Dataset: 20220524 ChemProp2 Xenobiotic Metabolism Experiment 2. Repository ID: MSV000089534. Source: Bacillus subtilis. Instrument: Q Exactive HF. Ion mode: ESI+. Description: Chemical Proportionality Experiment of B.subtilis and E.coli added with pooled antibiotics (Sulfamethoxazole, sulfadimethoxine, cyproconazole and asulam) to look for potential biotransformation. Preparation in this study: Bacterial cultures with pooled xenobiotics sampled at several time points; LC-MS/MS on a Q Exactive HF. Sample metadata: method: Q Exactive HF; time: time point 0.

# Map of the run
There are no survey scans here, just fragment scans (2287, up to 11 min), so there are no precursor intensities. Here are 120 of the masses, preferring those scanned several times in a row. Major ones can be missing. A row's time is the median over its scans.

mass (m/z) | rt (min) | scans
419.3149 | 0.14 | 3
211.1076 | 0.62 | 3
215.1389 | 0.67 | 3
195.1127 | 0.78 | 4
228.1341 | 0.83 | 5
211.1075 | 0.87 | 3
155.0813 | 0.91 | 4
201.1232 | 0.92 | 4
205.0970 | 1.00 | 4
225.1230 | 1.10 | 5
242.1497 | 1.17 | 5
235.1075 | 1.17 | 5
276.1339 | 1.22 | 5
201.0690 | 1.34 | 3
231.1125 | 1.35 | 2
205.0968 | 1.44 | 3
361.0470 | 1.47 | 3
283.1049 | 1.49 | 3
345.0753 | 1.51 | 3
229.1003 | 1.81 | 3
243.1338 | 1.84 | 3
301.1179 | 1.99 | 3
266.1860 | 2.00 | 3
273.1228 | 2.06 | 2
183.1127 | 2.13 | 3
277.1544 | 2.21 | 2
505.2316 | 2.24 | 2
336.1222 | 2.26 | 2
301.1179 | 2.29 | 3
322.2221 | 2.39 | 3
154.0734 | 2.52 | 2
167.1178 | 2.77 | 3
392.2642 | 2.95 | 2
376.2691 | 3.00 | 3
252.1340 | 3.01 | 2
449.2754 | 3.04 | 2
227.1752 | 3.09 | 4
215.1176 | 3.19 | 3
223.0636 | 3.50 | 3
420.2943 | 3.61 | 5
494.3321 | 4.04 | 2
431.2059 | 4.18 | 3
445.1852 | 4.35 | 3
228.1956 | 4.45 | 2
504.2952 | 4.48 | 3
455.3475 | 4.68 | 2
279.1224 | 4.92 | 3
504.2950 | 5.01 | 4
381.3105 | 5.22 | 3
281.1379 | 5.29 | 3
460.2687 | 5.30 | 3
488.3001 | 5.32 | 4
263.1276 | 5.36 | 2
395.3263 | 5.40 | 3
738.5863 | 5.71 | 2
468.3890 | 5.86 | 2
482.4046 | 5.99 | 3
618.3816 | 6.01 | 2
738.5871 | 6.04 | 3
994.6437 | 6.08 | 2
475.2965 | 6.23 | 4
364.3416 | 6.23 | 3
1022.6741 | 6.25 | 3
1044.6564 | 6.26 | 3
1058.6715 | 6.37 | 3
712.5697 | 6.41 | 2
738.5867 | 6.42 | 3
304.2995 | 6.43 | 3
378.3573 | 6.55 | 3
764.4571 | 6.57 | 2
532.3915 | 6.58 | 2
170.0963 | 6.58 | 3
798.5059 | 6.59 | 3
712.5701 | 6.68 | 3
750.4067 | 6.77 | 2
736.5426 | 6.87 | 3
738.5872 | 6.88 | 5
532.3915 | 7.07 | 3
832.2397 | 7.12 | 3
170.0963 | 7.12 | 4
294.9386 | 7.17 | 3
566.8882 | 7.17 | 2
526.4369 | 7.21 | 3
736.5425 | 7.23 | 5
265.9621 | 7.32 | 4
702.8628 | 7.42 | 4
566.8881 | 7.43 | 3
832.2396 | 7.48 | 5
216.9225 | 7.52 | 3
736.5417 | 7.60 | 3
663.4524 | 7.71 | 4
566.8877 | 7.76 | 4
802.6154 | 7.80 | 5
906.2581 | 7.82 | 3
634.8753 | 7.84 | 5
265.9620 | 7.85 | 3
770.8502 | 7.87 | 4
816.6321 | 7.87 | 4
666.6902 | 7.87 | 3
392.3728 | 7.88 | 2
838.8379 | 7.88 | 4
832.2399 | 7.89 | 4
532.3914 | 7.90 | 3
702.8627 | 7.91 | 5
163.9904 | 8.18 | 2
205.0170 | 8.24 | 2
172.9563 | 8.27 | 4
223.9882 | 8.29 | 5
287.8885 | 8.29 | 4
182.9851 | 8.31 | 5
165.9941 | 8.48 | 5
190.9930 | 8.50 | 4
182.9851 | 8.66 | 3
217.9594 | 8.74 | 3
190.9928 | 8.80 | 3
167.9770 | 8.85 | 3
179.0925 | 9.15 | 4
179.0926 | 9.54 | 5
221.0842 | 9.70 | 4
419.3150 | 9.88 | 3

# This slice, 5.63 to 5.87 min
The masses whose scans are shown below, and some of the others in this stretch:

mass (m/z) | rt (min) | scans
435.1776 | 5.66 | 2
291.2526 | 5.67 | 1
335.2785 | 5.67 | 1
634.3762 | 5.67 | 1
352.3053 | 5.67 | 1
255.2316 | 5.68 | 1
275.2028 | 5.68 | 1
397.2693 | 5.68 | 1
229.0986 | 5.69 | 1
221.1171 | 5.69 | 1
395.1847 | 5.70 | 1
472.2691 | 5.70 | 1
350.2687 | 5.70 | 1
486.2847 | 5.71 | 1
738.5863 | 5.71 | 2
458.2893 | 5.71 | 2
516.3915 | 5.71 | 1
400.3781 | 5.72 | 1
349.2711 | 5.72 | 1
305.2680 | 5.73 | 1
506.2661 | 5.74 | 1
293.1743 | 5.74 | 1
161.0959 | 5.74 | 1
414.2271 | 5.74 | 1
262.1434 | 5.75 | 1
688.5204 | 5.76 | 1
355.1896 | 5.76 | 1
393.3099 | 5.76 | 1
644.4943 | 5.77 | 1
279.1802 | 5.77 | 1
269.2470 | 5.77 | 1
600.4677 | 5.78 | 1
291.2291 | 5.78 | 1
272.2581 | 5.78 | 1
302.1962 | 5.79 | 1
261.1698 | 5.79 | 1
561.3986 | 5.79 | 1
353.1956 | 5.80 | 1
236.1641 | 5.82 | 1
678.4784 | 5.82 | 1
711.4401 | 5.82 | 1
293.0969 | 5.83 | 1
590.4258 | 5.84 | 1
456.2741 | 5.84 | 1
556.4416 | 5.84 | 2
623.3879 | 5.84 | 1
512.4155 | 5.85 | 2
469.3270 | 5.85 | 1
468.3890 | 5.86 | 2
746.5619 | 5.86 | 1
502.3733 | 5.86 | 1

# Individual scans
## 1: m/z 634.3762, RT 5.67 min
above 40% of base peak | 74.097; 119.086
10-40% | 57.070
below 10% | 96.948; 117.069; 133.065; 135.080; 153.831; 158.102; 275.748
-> By mass alone: 133.065 C9H9O+, 119.086 C9H11+, 74.097 C4H12N+. No formula scored well. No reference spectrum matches.

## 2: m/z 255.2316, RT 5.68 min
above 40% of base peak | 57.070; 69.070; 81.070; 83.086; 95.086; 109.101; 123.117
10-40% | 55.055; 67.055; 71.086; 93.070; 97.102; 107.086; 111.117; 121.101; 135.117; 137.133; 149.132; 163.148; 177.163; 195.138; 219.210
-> Ion formula C16H31O2+; adduct and structure open.
Peaks: m/z 219.210 C16H27+ loss of 2 H2O; m/z 177.163 C13H21+; m/z 137.133 C10H17+; m/z 135.117 C10H15+; m/z 123.117 C9H15+; m/z 121.101 C9H13+; m/z 111.117 C8H15+; m/z 109.101 C8H13+; m/z 107.086 C8H11+; m/z 97.102 C7H13+; m/z 95.086 C7H11+; m/z 93.070 C7H9+; m/z 83.086 C6H11+; m/z 81.070 C6H9+; m/z 71.086 C5H11+; m/z 69.070 C5H9+; m/z 67.055 C5H7+; m/z 57.070 C4H9+; m/z 55.055 C4H7+

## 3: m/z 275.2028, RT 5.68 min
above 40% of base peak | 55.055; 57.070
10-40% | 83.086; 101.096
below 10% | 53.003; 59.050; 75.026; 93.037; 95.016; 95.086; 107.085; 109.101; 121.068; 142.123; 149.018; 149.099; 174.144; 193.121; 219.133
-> By mass alone: 101.096 C6H13O+, 83.086 C6H11+. No formula scored well. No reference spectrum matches.

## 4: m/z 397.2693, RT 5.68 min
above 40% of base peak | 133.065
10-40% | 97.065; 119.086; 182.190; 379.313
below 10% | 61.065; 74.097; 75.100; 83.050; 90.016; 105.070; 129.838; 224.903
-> Formula candidates: C21H37N2O5+ 0.90. The first would be C21H36N2O5 as [M+H]+. If C21H37N2O5+: fragment formulas: 182.190 C12H24N+, 133.065 C9H9O+, 119.086 C9H11+, 97.065 C6H9O+, 83.050 C5H7O+, 74.097 C4H12N+. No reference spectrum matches.

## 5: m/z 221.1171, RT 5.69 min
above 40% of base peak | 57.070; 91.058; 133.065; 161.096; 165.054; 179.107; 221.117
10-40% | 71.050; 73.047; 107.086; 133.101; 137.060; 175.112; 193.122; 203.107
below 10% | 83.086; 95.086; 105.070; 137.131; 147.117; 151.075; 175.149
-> Ion formula C13H17O3+; adduct and structure open.
Peaks: m/z 221.117 C13H17O3+ precursor; m/z 203.107 C13H15O2+ loss of H2O; m/z 193.122 C12H17O2+ loss of CO; m/z 179.107 C11H15O2+ loss of C2H2O; m/z 175.112 C12H15O+ loss of CH2O2; m/z 165.054 C9H9O3+ loss of C4H8; m/z 161.096 C11H13O+ loss of C2H4O2; m/z 151.075 C9H11O2+ loss of C4H6O; m/z 147.117 C11H15+ loss of C2H2O3; m/z 137.060 C8H9O2+ loss of C5H8O; m/z 133.101 C10H13+ loss of C3H4O3; m/z 133.065 C9H9O+ loss of C4H8O2; m/z 107.086 C8H11+; m/z 105.070 C8H9+; m/z 95.086 C7H11+; m/z 83.086 C6H11+; m/z 71.050 C4H7O+; m/z 57.070 C4H9+

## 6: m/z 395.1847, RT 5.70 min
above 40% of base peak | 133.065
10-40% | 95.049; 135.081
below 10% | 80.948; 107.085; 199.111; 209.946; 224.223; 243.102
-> Ion formula C24H27O5+; adduct and structure open.
Peaks: m/z 135.081 C9H11O+; m/z 133.065 C9H9O+; m/z 107.085 C8H11+; m/z 95.049 C6H7O+

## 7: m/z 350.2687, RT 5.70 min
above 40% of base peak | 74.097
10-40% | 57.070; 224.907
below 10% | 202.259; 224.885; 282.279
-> Ion formula C21H36NO3+; adduct and structure open.
Peaks: m/z 74.097 C4H12N+; m/z 57.070 C4H9+

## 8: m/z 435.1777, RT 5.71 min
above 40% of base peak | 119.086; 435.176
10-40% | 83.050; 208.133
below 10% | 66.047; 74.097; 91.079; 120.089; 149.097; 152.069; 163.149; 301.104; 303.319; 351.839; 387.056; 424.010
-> Best ion formula, uncertain: C24H28NaO6+. This scan alone may not settle the call.
Peaks: m/z 435.176 C24H28NaO6+ precursor; m/z 301.104 C15H18NaO5+; m/z 163.149 C12H19+; m/z 149.097 C10H13O+; m/z 119.086 C9H11+; m/z 83.050 C5H7O+

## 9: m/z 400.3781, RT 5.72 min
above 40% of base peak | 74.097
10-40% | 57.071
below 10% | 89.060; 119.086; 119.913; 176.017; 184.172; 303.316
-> Best ion formula, uncertain: C24H50NO3+. Class: Fatty Acyls.
Peaks: m/z 119.086 C9H11+; m/z 74.097 C4H12N+; m/z 57.071 C4H9+

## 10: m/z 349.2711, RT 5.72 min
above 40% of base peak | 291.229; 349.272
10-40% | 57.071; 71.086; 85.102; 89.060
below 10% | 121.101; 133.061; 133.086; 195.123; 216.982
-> Best ion formula, uncertain: C20H38NaO3+.
Peaks: m/z 349.272 C20H38NaO3+ precursor; m/z 291.229 C17H32NaO2+ loss of C3H6O; m/z 85.102 C6H13+; m/z 71.086 C5H11+; m/z 57.071 C4H9+

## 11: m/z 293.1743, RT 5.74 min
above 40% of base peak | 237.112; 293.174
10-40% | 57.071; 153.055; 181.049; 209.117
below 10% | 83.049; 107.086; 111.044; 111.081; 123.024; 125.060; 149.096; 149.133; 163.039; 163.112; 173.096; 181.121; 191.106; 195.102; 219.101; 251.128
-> C17H25O4+; most likely C17H24O4 as [M+H]+. No structure assigned.
Peaks: m/z 293.174 C17H25O4+ precursor; m/z 251.128 C14H19O4+ loss of C3H6; m/z 237.112 C13H17O4+ loss of C4H8; m/z 219.101 C13H15O3+ loss of C4H10O; m/z 209.117 C12H17O3+ loss of C5H8O; m/z 195.102 C11H15O3+ loss of C6H10O; m/z 191.106 C12H15O2+; m/z 181.049 C9H9O4+; m/z 173.096 C12H13O+; m/z 163.112 C11H15O+; m/z 163.039 C9H7O3+; m/z 153.055 C8H9O3+; m/z 149.133 C11H17+; m/z 149.096 C10H13O+; m/z 125.060 C7H9O2+; m/z 111.044 C6H7O2+; m/z 107.086 C8H11+; m/z 83.049 C5H7O+; m/z 57.071 C4H9+

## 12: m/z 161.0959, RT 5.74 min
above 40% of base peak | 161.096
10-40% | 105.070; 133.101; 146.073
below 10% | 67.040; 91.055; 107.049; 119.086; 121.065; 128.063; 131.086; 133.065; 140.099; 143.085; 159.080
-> Ion formula C11H13O+; adduct and structure open.
Peaks: m/z 161.096 C11H13O+ precursor; m/z 146.073 C10H10O+•; m/z 143.085 C11H11+ loss of H2O; m/z 133.101 C10H13+ loss of CO; m/z 133.065 C9H9O+ loss of C2H4; m/z 131.086 C10H11+ loss of CH2O; m/z 121.065 C8H9O+ loss of C3H4; m/z 119.086 C9H11+ loss of C2H2O; m/z 107.049 C7H7O+ loss of C4H6; m/z 105.070 C8H9+ loss of C3H4O; m/z 91.055 C7H7+ loss of C4H6O

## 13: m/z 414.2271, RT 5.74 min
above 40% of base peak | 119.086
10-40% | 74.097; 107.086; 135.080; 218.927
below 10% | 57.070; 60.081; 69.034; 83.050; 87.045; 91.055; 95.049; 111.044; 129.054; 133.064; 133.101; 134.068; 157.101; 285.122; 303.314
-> Ion formula C24H32NO5+; adduct and structure open.
Peaks: m/z 135.080 C9H11O+; m/z 133.064 C9H9O+; m/z 129.054 C6H9O3+; m/z 119.086 C9H11+; m/z 107.086 C8H11+

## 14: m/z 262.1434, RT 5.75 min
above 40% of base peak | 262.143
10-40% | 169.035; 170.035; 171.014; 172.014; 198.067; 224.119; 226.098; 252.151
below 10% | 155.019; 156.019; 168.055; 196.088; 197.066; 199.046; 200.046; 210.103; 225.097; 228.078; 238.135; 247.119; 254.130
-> Ion formula C15H20NO3+; adduct and structure open. Another ion of the same compound would help confirm this.

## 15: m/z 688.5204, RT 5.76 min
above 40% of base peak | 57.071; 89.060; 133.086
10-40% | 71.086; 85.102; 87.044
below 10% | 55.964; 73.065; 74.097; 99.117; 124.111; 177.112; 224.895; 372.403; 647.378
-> [M+NH4]+ of C34H70O12; a weak lead is CCCCCCCCCCCCOCCOCCOCCOCCOCCOCCOCCOCCOCCOCCOCCO or something close to it. Class: Organooxygen compounds.
Peaks: m/z 177.112 C8H17O4+; m/z 133.086 C6H13O3+; m/z 99.117 C7H15+; m/z 89.060 C4H9O2+; m/z 87.044 C4H7O2+; m/z 85.102 C6H13+; m/z 73.065 C4H9O+; m/z 71.086 C5H11+; m/z 57.071 C4H9+

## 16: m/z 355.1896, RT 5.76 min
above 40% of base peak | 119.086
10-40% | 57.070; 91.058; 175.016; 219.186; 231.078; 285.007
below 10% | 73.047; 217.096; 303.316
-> Best ion formula, uncertain: C22H27O4+. This spectrum alone may not be enough to confirm it.
Peaks: m/z 119.086 C9H11+; m/z 57.070 C4H9+

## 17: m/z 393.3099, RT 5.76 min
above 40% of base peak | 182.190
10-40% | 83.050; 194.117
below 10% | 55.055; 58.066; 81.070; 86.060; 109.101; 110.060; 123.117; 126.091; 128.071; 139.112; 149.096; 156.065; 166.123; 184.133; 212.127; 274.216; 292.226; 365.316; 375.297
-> Formula candidates: C23H41N2O3+ 0.81. The first would be C23H40N2O3 as [M+H]+. If C23H41N2O3+: fragments: 365.316 C22H41N2O2+, 194.117 C11H16NO2+, 182.190 C12H24N+, 139.112 C9H15O+, 128.071 C6H10NO2+, 83.050 C5H7O+, 58.066 C3H8N+. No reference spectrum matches.

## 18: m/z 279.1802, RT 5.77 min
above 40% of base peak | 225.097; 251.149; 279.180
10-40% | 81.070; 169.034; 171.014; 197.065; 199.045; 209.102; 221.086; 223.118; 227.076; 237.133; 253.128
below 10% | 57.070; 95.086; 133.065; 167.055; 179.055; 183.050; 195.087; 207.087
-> Mass differences fit C2H4 to 251.149, C3H6 to 237.133, C4H8 to 223.118. No formula scored well. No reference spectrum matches.

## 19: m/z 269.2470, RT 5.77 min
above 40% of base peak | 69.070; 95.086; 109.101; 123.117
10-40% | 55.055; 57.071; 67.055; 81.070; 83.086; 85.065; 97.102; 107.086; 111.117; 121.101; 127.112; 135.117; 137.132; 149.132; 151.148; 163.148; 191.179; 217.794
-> C17H33O2+; most likely C17H32O2 as [M+H]+. No structure assigned.
Peaks: m/z 191.179 C14H23+; m/z 151.148 C11H19+; m/z 137.132 C10H17+; m/z 135.117 C10H15+; m/z 127.112 C8H15O+; m/z 123.117 C9H15+; m/z 121.101 C9H13+; m/z 111.117 C8H15+; m/z 109.101 C8H13+; m/z 107.086 C8H11+; m/z 97.102 C7H13+; m/z 95.086 C7H11+; m/z 85.065 C5H9O+; m/z 83.086 C6H11+; m/z 81.070 C6H9+; m/z 69.070 C5H9+; m/z 67.055 C5H7+; m/z 57.071 C4H9+; m/z 55.055 C4H7+
Candidates for C17H32O2 [M+H]+, with the chance of each: CC(O)CC1C(C)(O)CCC2C(C)(C)CCCC21C 0.16; something else 0.84

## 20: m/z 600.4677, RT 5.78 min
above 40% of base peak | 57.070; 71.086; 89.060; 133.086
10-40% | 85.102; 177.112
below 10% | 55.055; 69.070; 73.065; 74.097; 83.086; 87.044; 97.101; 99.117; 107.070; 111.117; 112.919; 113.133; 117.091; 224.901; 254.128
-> Ion formula C30H66NO10+; adduct and structure open. Class: Organooxygen compounds.
Peaks: m/z 177.112 C8H17O4+; m/z 133.086 C6H13O3+; m/z 117.091 C6H13O2+; m/z 111.117 C8H15+; m/z 99.117 C7H15+; m/z 97.101 C7H13+; m/z 89.060 C4H9O2+; m/z 87.044 C4H7O2+; m/z 85.102 C6H13+; m/z 73.065 C4H9O+; m/z 71.086 C5H11+; m/z 57.070 C4H9+

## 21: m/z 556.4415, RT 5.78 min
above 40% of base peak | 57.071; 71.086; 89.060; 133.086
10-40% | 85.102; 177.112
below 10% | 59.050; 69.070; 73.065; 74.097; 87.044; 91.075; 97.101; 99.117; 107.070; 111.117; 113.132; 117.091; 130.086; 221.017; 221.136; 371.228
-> Likely Octaethylene glycol monododecyl ether, CCCCCCCCCCCCOCCOCCOCCOCCOCCOCCOCCOCCO or a close isomer (C28H58O9, [M+NH4]+). Class: Organooxygen compounds.
Peaks: m/z 177.112 C8H17O4+; m/z 133.086 C6H13O3+; m/z 111.117 C8H15+; m/z 99.117 C7H15+; m/z 89.060 C4H9O2+; m/z 87.044 C4H7O2+; m/z 85.102 C6H13+; m/z 73.065 C4H9O+; m/z 71.086 C5H11+; m/z 57.071 C4H9+

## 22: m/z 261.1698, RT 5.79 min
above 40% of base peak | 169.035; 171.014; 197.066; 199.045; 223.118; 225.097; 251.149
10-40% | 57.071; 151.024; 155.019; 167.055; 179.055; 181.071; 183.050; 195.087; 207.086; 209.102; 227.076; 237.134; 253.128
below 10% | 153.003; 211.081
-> No formula scored well. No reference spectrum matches.

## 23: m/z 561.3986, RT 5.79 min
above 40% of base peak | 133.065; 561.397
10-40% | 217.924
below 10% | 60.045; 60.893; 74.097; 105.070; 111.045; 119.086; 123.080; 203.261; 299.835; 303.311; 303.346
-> Comes out with scan 21, and together they fit one molecule, C28H58O9, as [M+NH4]+ there and [M+Na]+ here. [M+Na]+ of C28H58O9; a weak lead is Octaethylene glycol monododecyl ether, CCCCCCCCCCCCOCCOCCOCCOCCOCCOCCOCCOCCO or something close to it. Class: Organooxygen compounds. Another ion of the same compound would help confirm this.
Peaks: m/z 561.397 C28H58NaO9+ precursor; m/z 133.065 C9H9O+; m/z 119.086 C9H11+; m/z 105.070 C8H9+

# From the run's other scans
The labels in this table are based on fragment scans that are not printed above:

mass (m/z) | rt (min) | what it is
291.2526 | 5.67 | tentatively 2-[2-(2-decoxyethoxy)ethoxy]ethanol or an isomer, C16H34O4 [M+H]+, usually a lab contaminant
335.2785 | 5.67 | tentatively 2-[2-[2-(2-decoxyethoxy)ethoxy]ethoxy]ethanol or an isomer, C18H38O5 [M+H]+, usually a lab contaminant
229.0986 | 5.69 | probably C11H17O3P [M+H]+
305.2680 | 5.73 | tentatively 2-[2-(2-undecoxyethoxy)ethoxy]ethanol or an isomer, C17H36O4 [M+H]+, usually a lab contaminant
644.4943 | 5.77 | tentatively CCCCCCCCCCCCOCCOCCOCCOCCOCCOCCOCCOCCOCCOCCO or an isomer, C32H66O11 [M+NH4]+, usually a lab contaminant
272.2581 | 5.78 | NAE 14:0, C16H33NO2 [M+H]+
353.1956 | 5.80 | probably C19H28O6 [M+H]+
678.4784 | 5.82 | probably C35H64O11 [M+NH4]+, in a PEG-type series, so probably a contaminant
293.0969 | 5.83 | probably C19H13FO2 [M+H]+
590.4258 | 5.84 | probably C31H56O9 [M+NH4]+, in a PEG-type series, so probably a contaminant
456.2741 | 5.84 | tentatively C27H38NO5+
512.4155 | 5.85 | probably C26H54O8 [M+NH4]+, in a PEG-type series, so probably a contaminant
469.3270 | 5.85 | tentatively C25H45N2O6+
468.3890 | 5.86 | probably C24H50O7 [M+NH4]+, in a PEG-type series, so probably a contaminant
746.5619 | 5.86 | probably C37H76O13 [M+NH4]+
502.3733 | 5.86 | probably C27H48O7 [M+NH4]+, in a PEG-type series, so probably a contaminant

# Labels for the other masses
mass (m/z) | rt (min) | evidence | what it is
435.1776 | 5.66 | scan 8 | tentatively C24H28NaO6+
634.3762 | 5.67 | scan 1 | unassigned
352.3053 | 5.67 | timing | probably [M+NH4]+ of the molecule that gives 335.2785 (C18H38O5), usually a lab contaminant
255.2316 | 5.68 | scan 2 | C16H31O2+
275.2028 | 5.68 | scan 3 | unassigned
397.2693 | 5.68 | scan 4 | unassigned
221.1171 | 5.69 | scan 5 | C13H17O3+
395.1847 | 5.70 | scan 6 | C24H27O5+
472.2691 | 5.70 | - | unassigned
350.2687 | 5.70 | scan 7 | C21H36NO3+
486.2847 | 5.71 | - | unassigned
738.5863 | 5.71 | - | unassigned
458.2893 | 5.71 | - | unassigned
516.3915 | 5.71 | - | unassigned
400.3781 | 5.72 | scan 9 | tentatively C24H50NO3+
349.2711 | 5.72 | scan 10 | tentatively C20H38NaO3+
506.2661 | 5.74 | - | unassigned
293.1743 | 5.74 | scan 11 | probably C17H24O4 [M+H]+
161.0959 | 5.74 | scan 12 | C11H13O+
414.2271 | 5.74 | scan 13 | C24H32NO5+
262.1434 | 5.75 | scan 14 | probably C15H20NO3+
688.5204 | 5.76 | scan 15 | tentatively CCCCCCCCCCCCOCCOCCOCCOCCOCCOCCOCCOCCOCCOCCOCCO or an isomer, C34H70O12 [M+NH4]+, usually a lab contaminant
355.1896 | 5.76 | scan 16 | tentatively C22H27O4+
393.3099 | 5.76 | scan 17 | unassigned
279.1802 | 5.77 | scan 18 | unassigned
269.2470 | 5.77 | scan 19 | probably C17H32O2 [M+H]+
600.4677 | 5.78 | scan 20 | C30H66NO10+, in a PEG-type series, so probably a contaminant
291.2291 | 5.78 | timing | probably [M+Na]+ of the molecule that gives 269.2470 (C17H32O2)
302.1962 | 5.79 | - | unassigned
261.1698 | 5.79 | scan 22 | unassigned
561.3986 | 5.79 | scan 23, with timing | probably [M+Na]+ of the molecule that gives 556.4416 (likely Octaethylene glycol monododecyl ether or an isomer), usually a lab contaminant
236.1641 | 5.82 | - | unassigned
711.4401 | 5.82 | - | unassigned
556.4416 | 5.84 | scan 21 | likely Octaethylene glycol monododecyl ether or an isomer, C28H58O9 [M+NH4]+, usually a lab contaminant
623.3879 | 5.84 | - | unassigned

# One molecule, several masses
- At 5.67 min, 2 masses probably come from one molecule, tentatively 2-[2-[2-(2-decoxyethoxy)ethoxy]ethoxy]ethanol or an isomer (C18H38O5), usually a lab contaminant: 335.2785 [M+H]+ and 352.3053 [M+NH4]+.
- At 5.77 min, 2 masses probably come from one molecule, C17H32O2: 269.2470 [M+H]+ and 291.2291 [M+Na]+.
- At 5.84 min, 2 masses probably come from one molecule, likely Octaethylene glycol monododecyl ether or an isomer (C28H58O9), usually a lab contaminant: 556.4416 [M+NH4]+ and 561.3986 [M+Na]+.